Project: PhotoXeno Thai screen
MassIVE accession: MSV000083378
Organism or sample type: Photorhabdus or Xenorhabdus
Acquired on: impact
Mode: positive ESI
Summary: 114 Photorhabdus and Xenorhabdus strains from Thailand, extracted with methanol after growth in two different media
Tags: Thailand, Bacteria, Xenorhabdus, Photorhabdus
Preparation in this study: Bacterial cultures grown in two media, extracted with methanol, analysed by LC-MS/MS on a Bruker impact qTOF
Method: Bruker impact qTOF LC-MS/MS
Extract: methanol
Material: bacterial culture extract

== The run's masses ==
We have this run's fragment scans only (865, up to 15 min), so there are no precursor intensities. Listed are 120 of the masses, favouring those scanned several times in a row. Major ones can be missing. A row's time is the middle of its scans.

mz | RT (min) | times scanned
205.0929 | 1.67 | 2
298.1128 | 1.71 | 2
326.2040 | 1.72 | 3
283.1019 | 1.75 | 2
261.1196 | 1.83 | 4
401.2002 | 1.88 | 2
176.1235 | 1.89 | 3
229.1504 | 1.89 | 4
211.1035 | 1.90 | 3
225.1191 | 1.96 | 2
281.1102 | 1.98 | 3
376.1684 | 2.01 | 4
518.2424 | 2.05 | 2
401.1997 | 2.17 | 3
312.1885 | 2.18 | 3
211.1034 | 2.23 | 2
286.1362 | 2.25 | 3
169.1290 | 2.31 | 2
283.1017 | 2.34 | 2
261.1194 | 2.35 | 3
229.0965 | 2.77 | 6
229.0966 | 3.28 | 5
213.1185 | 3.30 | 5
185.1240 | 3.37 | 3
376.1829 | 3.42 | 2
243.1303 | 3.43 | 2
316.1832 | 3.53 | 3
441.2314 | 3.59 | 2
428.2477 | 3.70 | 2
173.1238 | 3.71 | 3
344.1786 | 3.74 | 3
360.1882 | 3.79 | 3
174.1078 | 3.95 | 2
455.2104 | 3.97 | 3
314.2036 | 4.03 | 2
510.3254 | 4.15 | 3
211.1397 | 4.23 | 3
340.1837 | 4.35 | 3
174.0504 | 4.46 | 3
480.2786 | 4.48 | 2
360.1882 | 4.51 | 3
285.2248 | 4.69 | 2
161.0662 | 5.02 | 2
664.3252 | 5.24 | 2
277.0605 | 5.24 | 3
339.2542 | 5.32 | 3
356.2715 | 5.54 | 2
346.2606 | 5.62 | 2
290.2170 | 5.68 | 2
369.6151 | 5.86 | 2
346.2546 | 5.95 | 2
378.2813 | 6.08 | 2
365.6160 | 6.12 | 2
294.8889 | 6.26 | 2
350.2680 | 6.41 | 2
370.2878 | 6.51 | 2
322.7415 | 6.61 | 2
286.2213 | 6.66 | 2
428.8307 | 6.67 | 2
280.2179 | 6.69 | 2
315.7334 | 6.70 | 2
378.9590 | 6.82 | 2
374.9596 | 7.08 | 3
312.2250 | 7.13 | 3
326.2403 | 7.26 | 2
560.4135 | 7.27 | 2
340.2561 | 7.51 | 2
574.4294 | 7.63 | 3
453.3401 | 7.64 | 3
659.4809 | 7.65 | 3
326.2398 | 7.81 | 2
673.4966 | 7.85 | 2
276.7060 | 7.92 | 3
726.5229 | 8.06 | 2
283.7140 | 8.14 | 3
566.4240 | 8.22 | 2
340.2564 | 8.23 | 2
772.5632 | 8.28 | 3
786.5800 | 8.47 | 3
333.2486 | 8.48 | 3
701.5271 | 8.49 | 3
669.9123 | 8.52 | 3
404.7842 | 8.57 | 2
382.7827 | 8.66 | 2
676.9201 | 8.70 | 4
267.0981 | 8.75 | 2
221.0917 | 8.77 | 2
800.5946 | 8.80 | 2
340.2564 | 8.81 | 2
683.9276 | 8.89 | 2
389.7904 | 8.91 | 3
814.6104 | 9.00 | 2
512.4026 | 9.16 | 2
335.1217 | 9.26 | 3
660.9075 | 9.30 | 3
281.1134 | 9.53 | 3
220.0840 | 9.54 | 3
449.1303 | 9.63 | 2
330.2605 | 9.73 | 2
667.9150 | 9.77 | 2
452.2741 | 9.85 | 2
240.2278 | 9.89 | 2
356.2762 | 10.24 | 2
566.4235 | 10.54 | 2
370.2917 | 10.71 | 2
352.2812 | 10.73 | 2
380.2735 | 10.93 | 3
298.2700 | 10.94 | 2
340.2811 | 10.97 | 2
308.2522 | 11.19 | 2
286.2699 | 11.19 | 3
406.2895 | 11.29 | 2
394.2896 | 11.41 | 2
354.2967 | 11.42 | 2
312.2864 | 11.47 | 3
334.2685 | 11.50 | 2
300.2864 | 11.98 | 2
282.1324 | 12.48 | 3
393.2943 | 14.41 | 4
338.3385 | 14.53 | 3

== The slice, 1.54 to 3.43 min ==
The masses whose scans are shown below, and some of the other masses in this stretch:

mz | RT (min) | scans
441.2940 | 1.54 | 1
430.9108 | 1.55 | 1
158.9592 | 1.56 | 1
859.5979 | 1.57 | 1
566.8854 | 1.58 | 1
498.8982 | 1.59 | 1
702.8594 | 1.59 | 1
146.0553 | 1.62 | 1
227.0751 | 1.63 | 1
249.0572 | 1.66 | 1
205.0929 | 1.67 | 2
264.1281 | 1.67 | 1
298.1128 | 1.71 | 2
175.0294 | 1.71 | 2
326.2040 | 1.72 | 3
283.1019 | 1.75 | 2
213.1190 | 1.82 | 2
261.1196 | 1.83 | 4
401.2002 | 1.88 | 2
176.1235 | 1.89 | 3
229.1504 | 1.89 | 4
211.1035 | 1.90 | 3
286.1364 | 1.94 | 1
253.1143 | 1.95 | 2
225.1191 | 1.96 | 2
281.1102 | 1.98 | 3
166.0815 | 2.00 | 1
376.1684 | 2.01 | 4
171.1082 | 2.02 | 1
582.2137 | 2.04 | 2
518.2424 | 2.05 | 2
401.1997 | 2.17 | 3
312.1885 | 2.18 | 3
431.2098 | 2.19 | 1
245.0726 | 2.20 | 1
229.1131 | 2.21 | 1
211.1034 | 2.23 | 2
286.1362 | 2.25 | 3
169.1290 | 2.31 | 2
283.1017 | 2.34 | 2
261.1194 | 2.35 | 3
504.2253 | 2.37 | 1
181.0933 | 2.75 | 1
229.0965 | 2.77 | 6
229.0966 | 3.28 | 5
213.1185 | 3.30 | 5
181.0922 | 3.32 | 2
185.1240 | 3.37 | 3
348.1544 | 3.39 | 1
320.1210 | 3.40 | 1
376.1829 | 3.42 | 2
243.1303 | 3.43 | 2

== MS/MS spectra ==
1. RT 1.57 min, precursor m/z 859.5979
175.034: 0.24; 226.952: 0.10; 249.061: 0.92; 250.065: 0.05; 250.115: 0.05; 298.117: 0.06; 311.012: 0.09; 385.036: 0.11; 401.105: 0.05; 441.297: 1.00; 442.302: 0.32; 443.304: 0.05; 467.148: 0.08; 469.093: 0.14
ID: Ion formula C52H84NaO8+; adduct and structure open. This scan alone may not settle the call. (p = 0.93).
Assigned peaks:
  175.034: C8H8NaO3+
  249.061: C9H13O8+

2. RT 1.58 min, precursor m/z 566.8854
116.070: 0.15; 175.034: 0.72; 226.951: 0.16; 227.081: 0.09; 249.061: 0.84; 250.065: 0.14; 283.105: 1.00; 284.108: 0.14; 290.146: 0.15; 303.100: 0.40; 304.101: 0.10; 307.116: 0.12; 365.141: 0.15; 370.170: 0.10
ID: Reads as salt cluster ion. This scan alone may not settle the call. (p = 0.64)

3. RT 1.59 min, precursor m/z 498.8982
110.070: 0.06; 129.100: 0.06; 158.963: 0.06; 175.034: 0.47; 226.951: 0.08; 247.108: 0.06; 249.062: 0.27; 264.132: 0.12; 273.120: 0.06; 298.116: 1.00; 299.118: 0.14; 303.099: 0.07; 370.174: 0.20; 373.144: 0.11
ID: Reads as salt cluster ion. This scan alone may not settle the call. (p = 0.77)

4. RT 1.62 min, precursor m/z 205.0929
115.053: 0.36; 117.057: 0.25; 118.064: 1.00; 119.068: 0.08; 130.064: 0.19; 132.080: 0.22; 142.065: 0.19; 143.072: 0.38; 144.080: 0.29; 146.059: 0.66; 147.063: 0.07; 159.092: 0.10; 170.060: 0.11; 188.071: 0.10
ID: [M+H]+ of C11H12N2O2, probably Tryptophan, NC(Cc1c[nH]c2ccccc12)C(=O)O. (p = 0.72). Likely class: Indoles and derivatives.
Candidates for C11H12N2O2 [M+H]+, with the chance of each:
  Tryptophan, NC(Cc1c[nH]c2ccccc12)C(=O)O, p=72%
  other, p=28%
Assigned peaks:
  115.053: C9H7+ loss of C2H6N2O2
  118.064: C8H8N+ (*c1c[nH]c2ccccc12)
  130.064: C9H8N+ indolylmethyl (quinolinium)
  132.080: C9H10N+ (*Cc1c[nH]c2ccccc12)
  142.065: C10H8N+ loss of CH5NO2
  144.080: C10H10N+ loss of CH3NO2
  146.059: C9H8NO+ loss of C2H5NO
  159.092: C10H11N2+ tryptophan immonium
  170.060: C11H8NO+ loss of H2O + NH3
  188.071: C11H10NO2+ loss of NH3

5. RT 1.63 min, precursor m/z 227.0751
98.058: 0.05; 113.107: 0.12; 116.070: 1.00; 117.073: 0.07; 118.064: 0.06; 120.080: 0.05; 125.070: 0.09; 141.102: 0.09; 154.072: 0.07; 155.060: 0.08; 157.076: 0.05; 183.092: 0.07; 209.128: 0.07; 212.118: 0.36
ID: Elutes with scan 4, and together they fit one molecule, C11H12N2O2, as [M+H]+ there and [M+Na]+ here. Tentatively Tryptophan, NC(Cc1c[nH]c2ccccc12)C(=O)O (C11H12N2O2, [M+Na]+). (p = 0.64). Likely class: Indoles and derivatives. This ion alone may not settle the call.
Assigned peaks:
  116.070: C5H10NO2+
  118.064: C8H8N+
  120.080: C8H10N+
  155.060: C10H7N2+
  157.076: C10H9N2+ loss of CH3NaO2

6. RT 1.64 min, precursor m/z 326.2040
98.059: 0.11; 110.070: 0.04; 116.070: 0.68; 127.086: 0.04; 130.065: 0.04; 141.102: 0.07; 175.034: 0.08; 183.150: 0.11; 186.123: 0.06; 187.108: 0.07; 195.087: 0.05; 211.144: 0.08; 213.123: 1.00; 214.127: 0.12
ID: [M+H]+ of C16H27N3O4; a weak lead is Ile-Pro-Pro, CCC(C)C(N)C(=O)N1CCCC1C(=O)N1CCCC1C(=O)O or something close to it. (p = 0.52). Likely class: Polypeptides.
Candidates for C16H27N3O4 [M+H]+, with the chance of each:
  Ile-Pro-Pro, CCC(C)C(N)C(=O)N1CCCC1C(=O)N1CCCC1C(=O)O, p=38%
  Leu-Pro-Pro, CC(C)CC(N)C(=O)N1CCCC1C(=O)N1CCCC1C(=O)O, p=30%
  other, p=32%
Assigned peaks:
  98.059: C5H8NO+
  110.070: C5H8N3+
  116.070: C5H10NO2+
  127.086: C6H11N2O+
  130.065: C9H8N+
  141.102: C7H13N2O+
  183.150: C10H19N2O+
  186.123: C8H16N3O2+
  187.108: C8H15N2O3+
  211.144: C11H19N2O2+
  213.123: C10H17N2O3+

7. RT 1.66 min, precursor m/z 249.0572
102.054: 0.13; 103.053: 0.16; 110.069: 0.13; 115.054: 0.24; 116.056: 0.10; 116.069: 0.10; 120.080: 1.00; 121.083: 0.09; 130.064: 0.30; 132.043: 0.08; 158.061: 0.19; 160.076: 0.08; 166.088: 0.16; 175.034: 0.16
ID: Elutes with scan 4, and the two masses fit one molecule, C11H12N2O2, as [M+H]+ there and [M+2Na-H]+ here. Without that clue: Small ions: 102.054 C4H8NO2+.

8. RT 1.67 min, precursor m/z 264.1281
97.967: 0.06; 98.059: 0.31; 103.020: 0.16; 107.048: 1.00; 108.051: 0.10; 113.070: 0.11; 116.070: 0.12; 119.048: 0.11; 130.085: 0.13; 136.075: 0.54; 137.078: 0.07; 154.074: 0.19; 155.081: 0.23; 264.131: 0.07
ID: Small ions: 116.070 C5H10NO2+.

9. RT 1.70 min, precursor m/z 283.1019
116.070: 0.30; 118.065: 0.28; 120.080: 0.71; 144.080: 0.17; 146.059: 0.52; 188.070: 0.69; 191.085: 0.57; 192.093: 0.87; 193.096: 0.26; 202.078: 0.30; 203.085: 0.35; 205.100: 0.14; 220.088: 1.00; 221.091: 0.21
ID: Ion formula C14H16N2NaO3+; adduct and structure open. This ion alone may not settle the call.

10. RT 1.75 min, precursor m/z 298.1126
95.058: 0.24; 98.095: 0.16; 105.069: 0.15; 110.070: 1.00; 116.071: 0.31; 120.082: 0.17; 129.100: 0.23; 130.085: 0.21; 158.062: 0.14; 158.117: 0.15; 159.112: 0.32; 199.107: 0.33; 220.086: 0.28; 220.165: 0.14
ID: Small ions: 116.071 C5H10NO2+, 98.095 C6H12N+.

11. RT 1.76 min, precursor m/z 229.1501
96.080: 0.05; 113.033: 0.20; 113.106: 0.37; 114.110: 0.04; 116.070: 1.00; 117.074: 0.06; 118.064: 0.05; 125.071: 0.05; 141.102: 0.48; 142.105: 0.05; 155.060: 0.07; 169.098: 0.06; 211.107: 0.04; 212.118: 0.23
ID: No annotation.

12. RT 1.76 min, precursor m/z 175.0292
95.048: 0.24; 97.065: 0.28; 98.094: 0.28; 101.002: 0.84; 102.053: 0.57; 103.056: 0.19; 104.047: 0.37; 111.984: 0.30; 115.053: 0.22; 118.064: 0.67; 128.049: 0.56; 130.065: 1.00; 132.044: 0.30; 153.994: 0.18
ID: Small ions: 102.053 C4H8NO2+.

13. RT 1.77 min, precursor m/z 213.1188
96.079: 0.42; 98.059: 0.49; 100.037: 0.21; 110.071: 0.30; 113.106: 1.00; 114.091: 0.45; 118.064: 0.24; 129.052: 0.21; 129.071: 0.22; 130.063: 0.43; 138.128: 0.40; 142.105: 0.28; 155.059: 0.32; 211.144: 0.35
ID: Small ions: 138.128 C9H16N+, 113.106 C6H13N2+.

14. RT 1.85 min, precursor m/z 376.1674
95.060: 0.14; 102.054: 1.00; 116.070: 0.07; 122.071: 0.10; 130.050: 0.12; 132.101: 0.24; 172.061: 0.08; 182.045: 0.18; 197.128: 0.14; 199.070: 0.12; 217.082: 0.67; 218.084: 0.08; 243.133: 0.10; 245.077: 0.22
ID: Likely formula C15H25N3O8 ([M+H]+, ion C15H26N3O8+). (p = 0.97). Likely class: Polypeptides.
Candidates for C15H25N3O8 [M+H]+, with the chance of each:
  Asp-Glu-Ile, CCC(C)C(NC(=O)C(CCC(=O)O)NC(=O)C(N)CC(=O)O)C(=O)O, p=7%
  Asp-Glu-Leu, CC(C)CC(NC(=O)C(CCC(=O)O)NC(=O)C(N)CC(=O)O)C(=O)O, p=6%
  other, p=87%
Assigned peaks:
  95.060: C5H7N2+
  102.054: C4H8NO2+
  116.070: C5H10NO2+
  122.071: C6H8N3+
  130.050: C5H8NO3+
  132.101: C6H14NO2+
  172.061: C7H10NO4+
  182.045: C8H8NO4+
  197.128: C10H17N2O2+
  199.070: C8H11N2O4+
  217.082: C8H13N2O5+
  243.133: C11H19N2O4+

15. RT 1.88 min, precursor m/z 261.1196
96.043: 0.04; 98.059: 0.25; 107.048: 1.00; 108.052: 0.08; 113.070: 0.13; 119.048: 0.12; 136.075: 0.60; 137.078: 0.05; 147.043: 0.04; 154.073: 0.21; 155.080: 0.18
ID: Likely cyclo(tyrosyl-prolyl), O=C1NC(Cc2ccc(O)cc2)C(=O)N2CCCC12 or a close isomer (C14H16N2O3, [M+H]+). (p = 0.87). Likely class: Carboxylic acids and derivatives.
Assigned peaks:
  96.043: C5H6NO+
  98.059: C5H8NO+
  107.048: C7H7O+
  113.070: C5H9N2O+
  119.048: C8H7O+
  136.075: C8H10NO+
  147.043: C9H7O2+
  155.080: C7H11N2O2+

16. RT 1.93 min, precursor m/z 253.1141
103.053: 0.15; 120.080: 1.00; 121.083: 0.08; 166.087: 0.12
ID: [M+H]+ of C12H16N2O4; a weak lead is Ser-phe, NC(CO)C(=O)NC(Cc1ccccc1)C(=O)O or something close to it. (p = 0.67). Likely class: Carboxylic acids and derivatives.
Assigned peaks:
  103.053: C8H7+
  120.080: C8H10N+
  166.087: C9H12NO2+ loss of C3H5NO2

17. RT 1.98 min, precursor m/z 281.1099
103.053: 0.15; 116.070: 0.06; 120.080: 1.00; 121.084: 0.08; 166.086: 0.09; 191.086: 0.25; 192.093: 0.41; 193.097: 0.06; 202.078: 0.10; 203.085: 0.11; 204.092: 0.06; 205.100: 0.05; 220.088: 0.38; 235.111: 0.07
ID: Tentative composition C13H17N2O5+. This scan alone may not settle the call. Much of the strong signal is not assigned to this ion.

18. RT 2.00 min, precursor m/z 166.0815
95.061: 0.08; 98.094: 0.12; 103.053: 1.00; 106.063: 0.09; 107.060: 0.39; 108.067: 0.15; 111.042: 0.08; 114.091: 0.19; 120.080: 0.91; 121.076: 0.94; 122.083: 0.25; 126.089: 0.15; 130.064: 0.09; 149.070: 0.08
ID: Small ions: 98.094 C6H12N+.

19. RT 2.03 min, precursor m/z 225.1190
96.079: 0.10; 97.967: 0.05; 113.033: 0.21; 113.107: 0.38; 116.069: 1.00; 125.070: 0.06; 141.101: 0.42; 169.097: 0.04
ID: Tentative composition C11H17N2O3+. This scan alone may not settle the call. (p = 0.68).
Assigned peaks:
  96.079: C6H10N+
  113.033: C4H5N2O2+
  113.107: C6H13N2+
  116.069: C5H10NO2+
  125.070: C6H9N2O+
  141.101: C7H13N2O+ loss of C4H4O2
  169.097: C8H13N2O2+ loss of C3H4O

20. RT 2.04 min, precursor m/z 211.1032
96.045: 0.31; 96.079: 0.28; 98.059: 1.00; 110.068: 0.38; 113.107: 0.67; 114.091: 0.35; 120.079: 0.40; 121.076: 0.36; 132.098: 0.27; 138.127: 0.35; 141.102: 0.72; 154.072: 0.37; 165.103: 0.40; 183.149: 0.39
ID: Small ions: 113.107 C6H13N2+.

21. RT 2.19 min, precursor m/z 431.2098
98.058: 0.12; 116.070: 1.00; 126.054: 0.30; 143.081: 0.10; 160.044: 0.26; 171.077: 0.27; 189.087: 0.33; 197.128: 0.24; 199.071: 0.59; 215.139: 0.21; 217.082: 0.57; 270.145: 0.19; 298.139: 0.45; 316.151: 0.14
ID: Likely formula C18H30N4O8 ([M+H]+, ion C18H31N4O8+). (p = 0.85).
Assigned peaks:
  98.058: C5H8NO+
  116.070: C5H10NO2+
  126.054: C6H8NO2+
  143.081: C6H11N2O2+
  171.077: C7H11N2O3+
  189.087: C7H13N2O4+
  197.128: C10H17N2O2+
  199.071: C8H11N2O4+
  215.139: C10H19N2O3+
  217.082: C8H13N2O5+
  298.139: C13H20N3O5+

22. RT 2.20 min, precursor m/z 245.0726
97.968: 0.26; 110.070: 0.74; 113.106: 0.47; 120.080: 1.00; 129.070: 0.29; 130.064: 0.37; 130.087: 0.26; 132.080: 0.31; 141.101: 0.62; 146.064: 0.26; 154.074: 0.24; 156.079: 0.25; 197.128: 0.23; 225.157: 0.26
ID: Ranked ion formulas (unconfirmed): C13H13N2OS+ 0.67. The first would be C13H12N2OS as [M+H]+. Assuming C13H13N2OS+: fragments: 156.079 C11H10N+, 132.080 C9H10N+, 130.064 C9H8N+, 129.070 C10H9+, 120.080 C8H10N+, 97.968 C3NOS+.

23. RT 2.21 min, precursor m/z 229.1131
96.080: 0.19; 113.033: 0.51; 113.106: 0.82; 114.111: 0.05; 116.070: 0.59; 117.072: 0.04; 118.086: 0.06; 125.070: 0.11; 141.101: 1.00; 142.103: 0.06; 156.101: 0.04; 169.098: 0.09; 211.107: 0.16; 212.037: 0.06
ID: Small ions: 118.086 C5H12NO2+, 116.070 C5H10NO2+, 113.106 C6H13N2+.

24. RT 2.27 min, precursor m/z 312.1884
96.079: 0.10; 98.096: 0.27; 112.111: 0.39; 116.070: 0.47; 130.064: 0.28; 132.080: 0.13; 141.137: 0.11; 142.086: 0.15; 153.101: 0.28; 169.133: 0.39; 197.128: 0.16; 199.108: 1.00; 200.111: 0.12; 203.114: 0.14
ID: Small ions: 141.137 C8H17N2+, 116.070 C5H10NO2+, 112.111 C7H14N+, 98.096 C6H12N+. Ranked ion formulas (unconfirmed): C15H26N3O4+ 0.13.

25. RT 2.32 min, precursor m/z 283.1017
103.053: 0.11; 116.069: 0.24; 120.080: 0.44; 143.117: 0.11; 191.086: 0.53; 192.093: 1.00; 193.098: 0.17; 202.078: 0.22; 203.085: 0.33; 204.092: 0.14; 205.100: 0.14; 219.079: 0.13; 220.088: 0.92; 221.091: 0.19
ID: Ion formula C14H16N2NaO3+; adduct and structure open. This ion alone may not settle the call.

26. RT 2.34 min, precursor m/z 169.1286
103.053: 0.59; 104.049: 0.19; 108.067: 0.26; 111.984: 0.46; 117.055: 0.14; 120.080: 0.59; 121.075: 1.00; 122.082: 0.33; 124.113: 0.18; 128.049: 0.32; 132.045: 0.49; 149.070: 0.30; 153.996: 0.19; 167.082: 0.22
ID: No annotation.

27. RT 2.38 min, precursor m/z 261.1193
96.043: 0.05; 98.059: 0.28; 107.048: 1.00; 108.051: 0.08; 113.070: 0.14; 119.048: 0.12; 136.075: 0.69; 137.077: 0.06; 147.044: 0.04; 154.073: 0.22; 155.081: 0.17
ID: Likely cyclo(tyrosyl-prolyl), O=C1NC(Cc2ccc(O)cc2)C(=O)N2CCCC12 or a close isomer (C14H16N2O3, [M+H]+). (p = 0.87). Likely class: Carboxylic acids and derivatives.
Assigned peaks:
  96.043: C5H6NO+
  98.059: C5H8NO+
  107.048: C7H7O+
  113.070: C5H9N2O+
  119.048: C8H7O+
  136.075: C8H10NO+
  147.044: C9H7O2+
  155.081: C7H11N2O2+

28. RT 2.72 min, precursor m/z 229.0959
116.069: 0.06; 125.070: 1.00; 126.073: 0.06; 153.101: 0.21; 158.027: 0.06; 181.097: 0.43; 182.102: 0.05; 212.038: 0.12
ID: Ranked ion formulas (unconfirmed): C13H13N2O2+ 0.81.

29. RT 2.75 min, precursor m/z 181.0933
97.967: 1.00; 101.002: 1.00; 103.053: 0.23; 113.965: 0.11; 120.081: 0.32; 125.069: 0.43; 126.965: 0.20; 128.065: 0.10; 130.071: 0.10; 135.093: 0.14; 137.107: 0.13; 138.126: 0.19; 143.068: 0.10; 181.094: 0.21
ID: No confident match or formula.

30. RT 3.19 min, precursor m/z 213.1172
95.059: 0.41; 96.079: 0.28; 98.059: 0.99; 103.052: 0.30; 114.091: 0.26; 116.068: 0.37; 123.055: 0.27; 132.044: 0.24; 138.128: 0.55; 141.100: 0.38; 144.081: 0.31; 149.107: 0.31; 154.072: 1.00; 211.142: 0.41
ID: Small ions: 138.128 C9H16N+.

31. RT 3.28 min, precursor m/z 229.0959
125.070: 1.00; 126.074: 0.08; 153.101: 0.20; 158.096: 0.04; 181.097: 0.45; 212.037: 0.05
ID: [M+H]+ of C10H16N2O2S; a weak lead is cyclo(methionylpropyl), CSCCC1NC(=O)C2CCCN2C1=O or something close to it. (p = 0.56).
Assigned peaks:
  125.070: C6H9N2O+
  153.101: C8H13N2O+ loss of C2H4OS
  181.097: C9H13N2O2+ loss of CH4S

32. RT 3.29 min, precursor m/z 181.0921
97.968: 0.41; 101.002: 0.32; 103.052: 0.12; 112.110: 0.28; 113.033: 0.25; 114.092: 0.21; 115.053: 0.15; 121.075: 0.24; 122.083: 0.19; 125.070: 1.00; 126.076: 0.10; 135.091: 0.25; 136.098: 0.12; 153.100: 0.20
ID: Small ions: 112.110 C7H14N+.

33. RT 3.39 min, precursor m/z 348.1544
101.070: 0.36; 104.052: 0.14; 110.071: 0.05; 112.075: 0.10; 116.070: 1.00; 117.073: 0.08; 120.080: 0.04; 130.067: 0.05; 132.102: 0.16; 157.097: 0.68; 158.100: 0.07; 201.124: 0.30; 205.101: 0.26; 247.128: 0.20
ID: Likely formula C14H25N3O5S ([M+H]+, ion C14H26N3O5S+). (p = 0.79).
Candidates for C14H25N3O5S [M+H]+, with the chance of each:
  Thr-Met-Pro, CSCCC(NC(=O)C(N)C(C)O)C(=O)N1CCCC1C(=O)O, p=24%
  other, p=76%
Assigned peaks:
  101.070: C4H9N2O+
  104.052: C4H10NS+
  110.071: C5H8N3+
  112.075: C6H10NO+
  116.070: C5H10NO2+
  120.080: C8H10N+
  130.067: C6H12NS+
  132.102: C6H14NO2+
  157.097: C7H13N2O2+
  201.124: C9H17N2O3+
  247.128: C10H19N2O5+

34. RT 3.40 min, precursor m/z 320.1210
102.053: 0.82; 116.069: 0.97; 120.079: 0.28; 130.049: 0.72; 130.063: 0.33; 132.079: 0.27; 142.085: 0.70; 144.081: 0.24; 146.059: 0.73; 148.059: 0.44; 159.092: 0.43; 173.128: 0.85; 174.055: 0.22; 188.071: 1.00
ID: Tentative composition C15H18N3O5+. (p = 0.56).
Assigned peaks:
  102.053: C4H8NO2+
  116.069: C5H10NO2+
  120.079: C8H10N+
  130.049: C5H8NO3+
  130.063: C9H8N+
  132.079: C9H10N+
  142.085: C7H12NO2+
  144.081: C10H10N+
  146.059: C9H8NO+
  148.059: C5H10NO4+
  159.092: C10H11N2+
  174.055: C10H8NO2+
  188.071: C11H10NO2+

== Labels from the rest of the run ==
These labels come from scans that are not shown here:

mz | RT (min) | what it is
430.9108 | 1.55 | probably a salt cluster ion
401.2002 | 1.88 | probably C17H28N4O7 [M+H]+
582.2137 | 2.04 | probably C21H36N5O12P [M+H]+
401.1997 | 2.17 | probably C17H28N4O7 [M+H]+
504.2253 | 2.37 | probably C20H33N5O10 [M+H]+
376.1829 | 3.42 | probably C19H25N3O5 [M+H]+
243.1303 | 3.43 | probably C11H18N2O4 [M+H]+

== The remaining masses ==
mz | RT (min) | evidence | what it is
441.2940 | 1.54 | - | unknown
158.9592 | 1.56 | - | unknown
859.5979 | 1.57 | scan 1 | probably C52H84NaO8+
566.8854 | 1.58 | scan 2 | probably a salt cluster ion
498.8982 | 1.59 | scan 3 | probably a salt cluster ion
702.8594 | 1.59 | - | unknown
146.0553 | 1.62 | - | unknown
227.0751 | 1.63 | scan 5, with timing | probably [M+Na]+ of the molecule that gives 205.0929 (likely Tryptophan)
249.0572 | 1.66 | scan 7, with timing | probably [M+2Na-H]+ of the molecule that gives 205.0929 (likely Tryptophan)
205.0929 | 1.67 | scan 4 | likely Tryptophan, C11H12N2O2 [M+H]+
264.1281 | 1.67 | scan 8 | unknown
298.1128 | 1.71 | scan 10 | unknown
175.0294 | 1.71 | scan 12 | unknown
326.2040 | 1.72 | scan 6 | tentatively Ile-Pro-Pro or an isomer, C16H27N3O4 [M+H]+
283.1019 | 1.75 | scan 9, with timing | probably [M+Na]+ of the molecule that gives 261.1196 (likely cyclo(tyrosyl-prolyl) or an isomer)
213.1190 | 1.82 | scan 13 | unknown
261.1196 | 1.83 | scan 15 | likely cyclo(tyrosyl-prolyl) or an isomer, C14H16N2O3 [M+H]+
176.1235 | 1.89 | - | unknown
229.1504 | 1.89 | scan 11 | unknown
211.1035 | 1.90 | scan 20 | unknown
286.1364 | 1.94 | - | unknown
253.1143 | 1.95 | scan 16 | tentatively Ser-phe or an isomer, C12H16N2O4 [M+H]+
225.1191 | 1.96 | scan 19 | tentatively C11H17N2O3+
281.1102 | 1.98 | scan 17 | tentatively C13H17N2O5+ (the spectrum may be mixed)
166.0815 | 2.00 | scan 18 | unknown
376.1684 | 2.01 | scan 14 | probably C15H25N3O8 [M+H]+
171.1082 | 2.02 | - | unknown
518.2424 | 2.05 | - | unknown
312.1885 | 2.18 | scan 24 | unknown
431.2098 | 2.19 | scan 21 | probably C18H30N4O8 [M+H]+
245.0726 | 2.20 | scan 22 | unknown
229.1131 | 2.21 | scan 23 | unknown
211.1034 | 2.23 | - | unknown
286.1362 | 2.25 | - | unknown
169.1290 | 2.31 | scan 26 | unknown
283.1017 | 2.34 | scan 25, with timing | probably [M+Na]+ of the molecule that gives 261.1194 (likely cyclo(tyrosyl-prolyl) or an isomer)
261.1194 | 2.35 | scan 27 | likely cyclo(tyrosyl-prolyl) or an isomer, C14H16N2O3 [M+H]+
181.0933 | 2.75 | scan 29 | unknown
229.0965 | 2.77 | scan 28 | unknown
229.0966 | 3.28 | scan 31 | tentatively cyclo(methionylpropyl) or an isomer, C10H16N2O2S [M+H]+
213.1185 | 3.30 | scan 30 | unknown
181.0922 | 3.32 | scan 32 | unknown
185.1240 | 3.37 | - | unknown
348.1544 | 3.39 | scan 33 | probably C14H25N3O5S [M+H]+
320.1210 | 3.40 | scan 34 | tentatively C15H18N3O5+

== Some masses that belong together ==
- At 1.67 min, 3 masses probably come from one molecule, likely Tryptophan (C11H12N2O2): 205.0929 [M+H]+, 227.0751 [M+Na]+ and 249.0572 [M+2Na-H]+.
- At 1.83 min, 2 masses probably come from one molecule, likely cyclo(tyrosyl-prolyl) or an isomer (C14H16N2O3): 261.1196 [M+H]+ and 283.1019 [M+Na]+.
- At 2.35 min, 2 masses probably come from one molecule, likely cyclo(tyrosyl-prolyl) or an isomer (C14H16N2O3): 261.1194 [M+H]+ and 283.1017 [M+Na]+.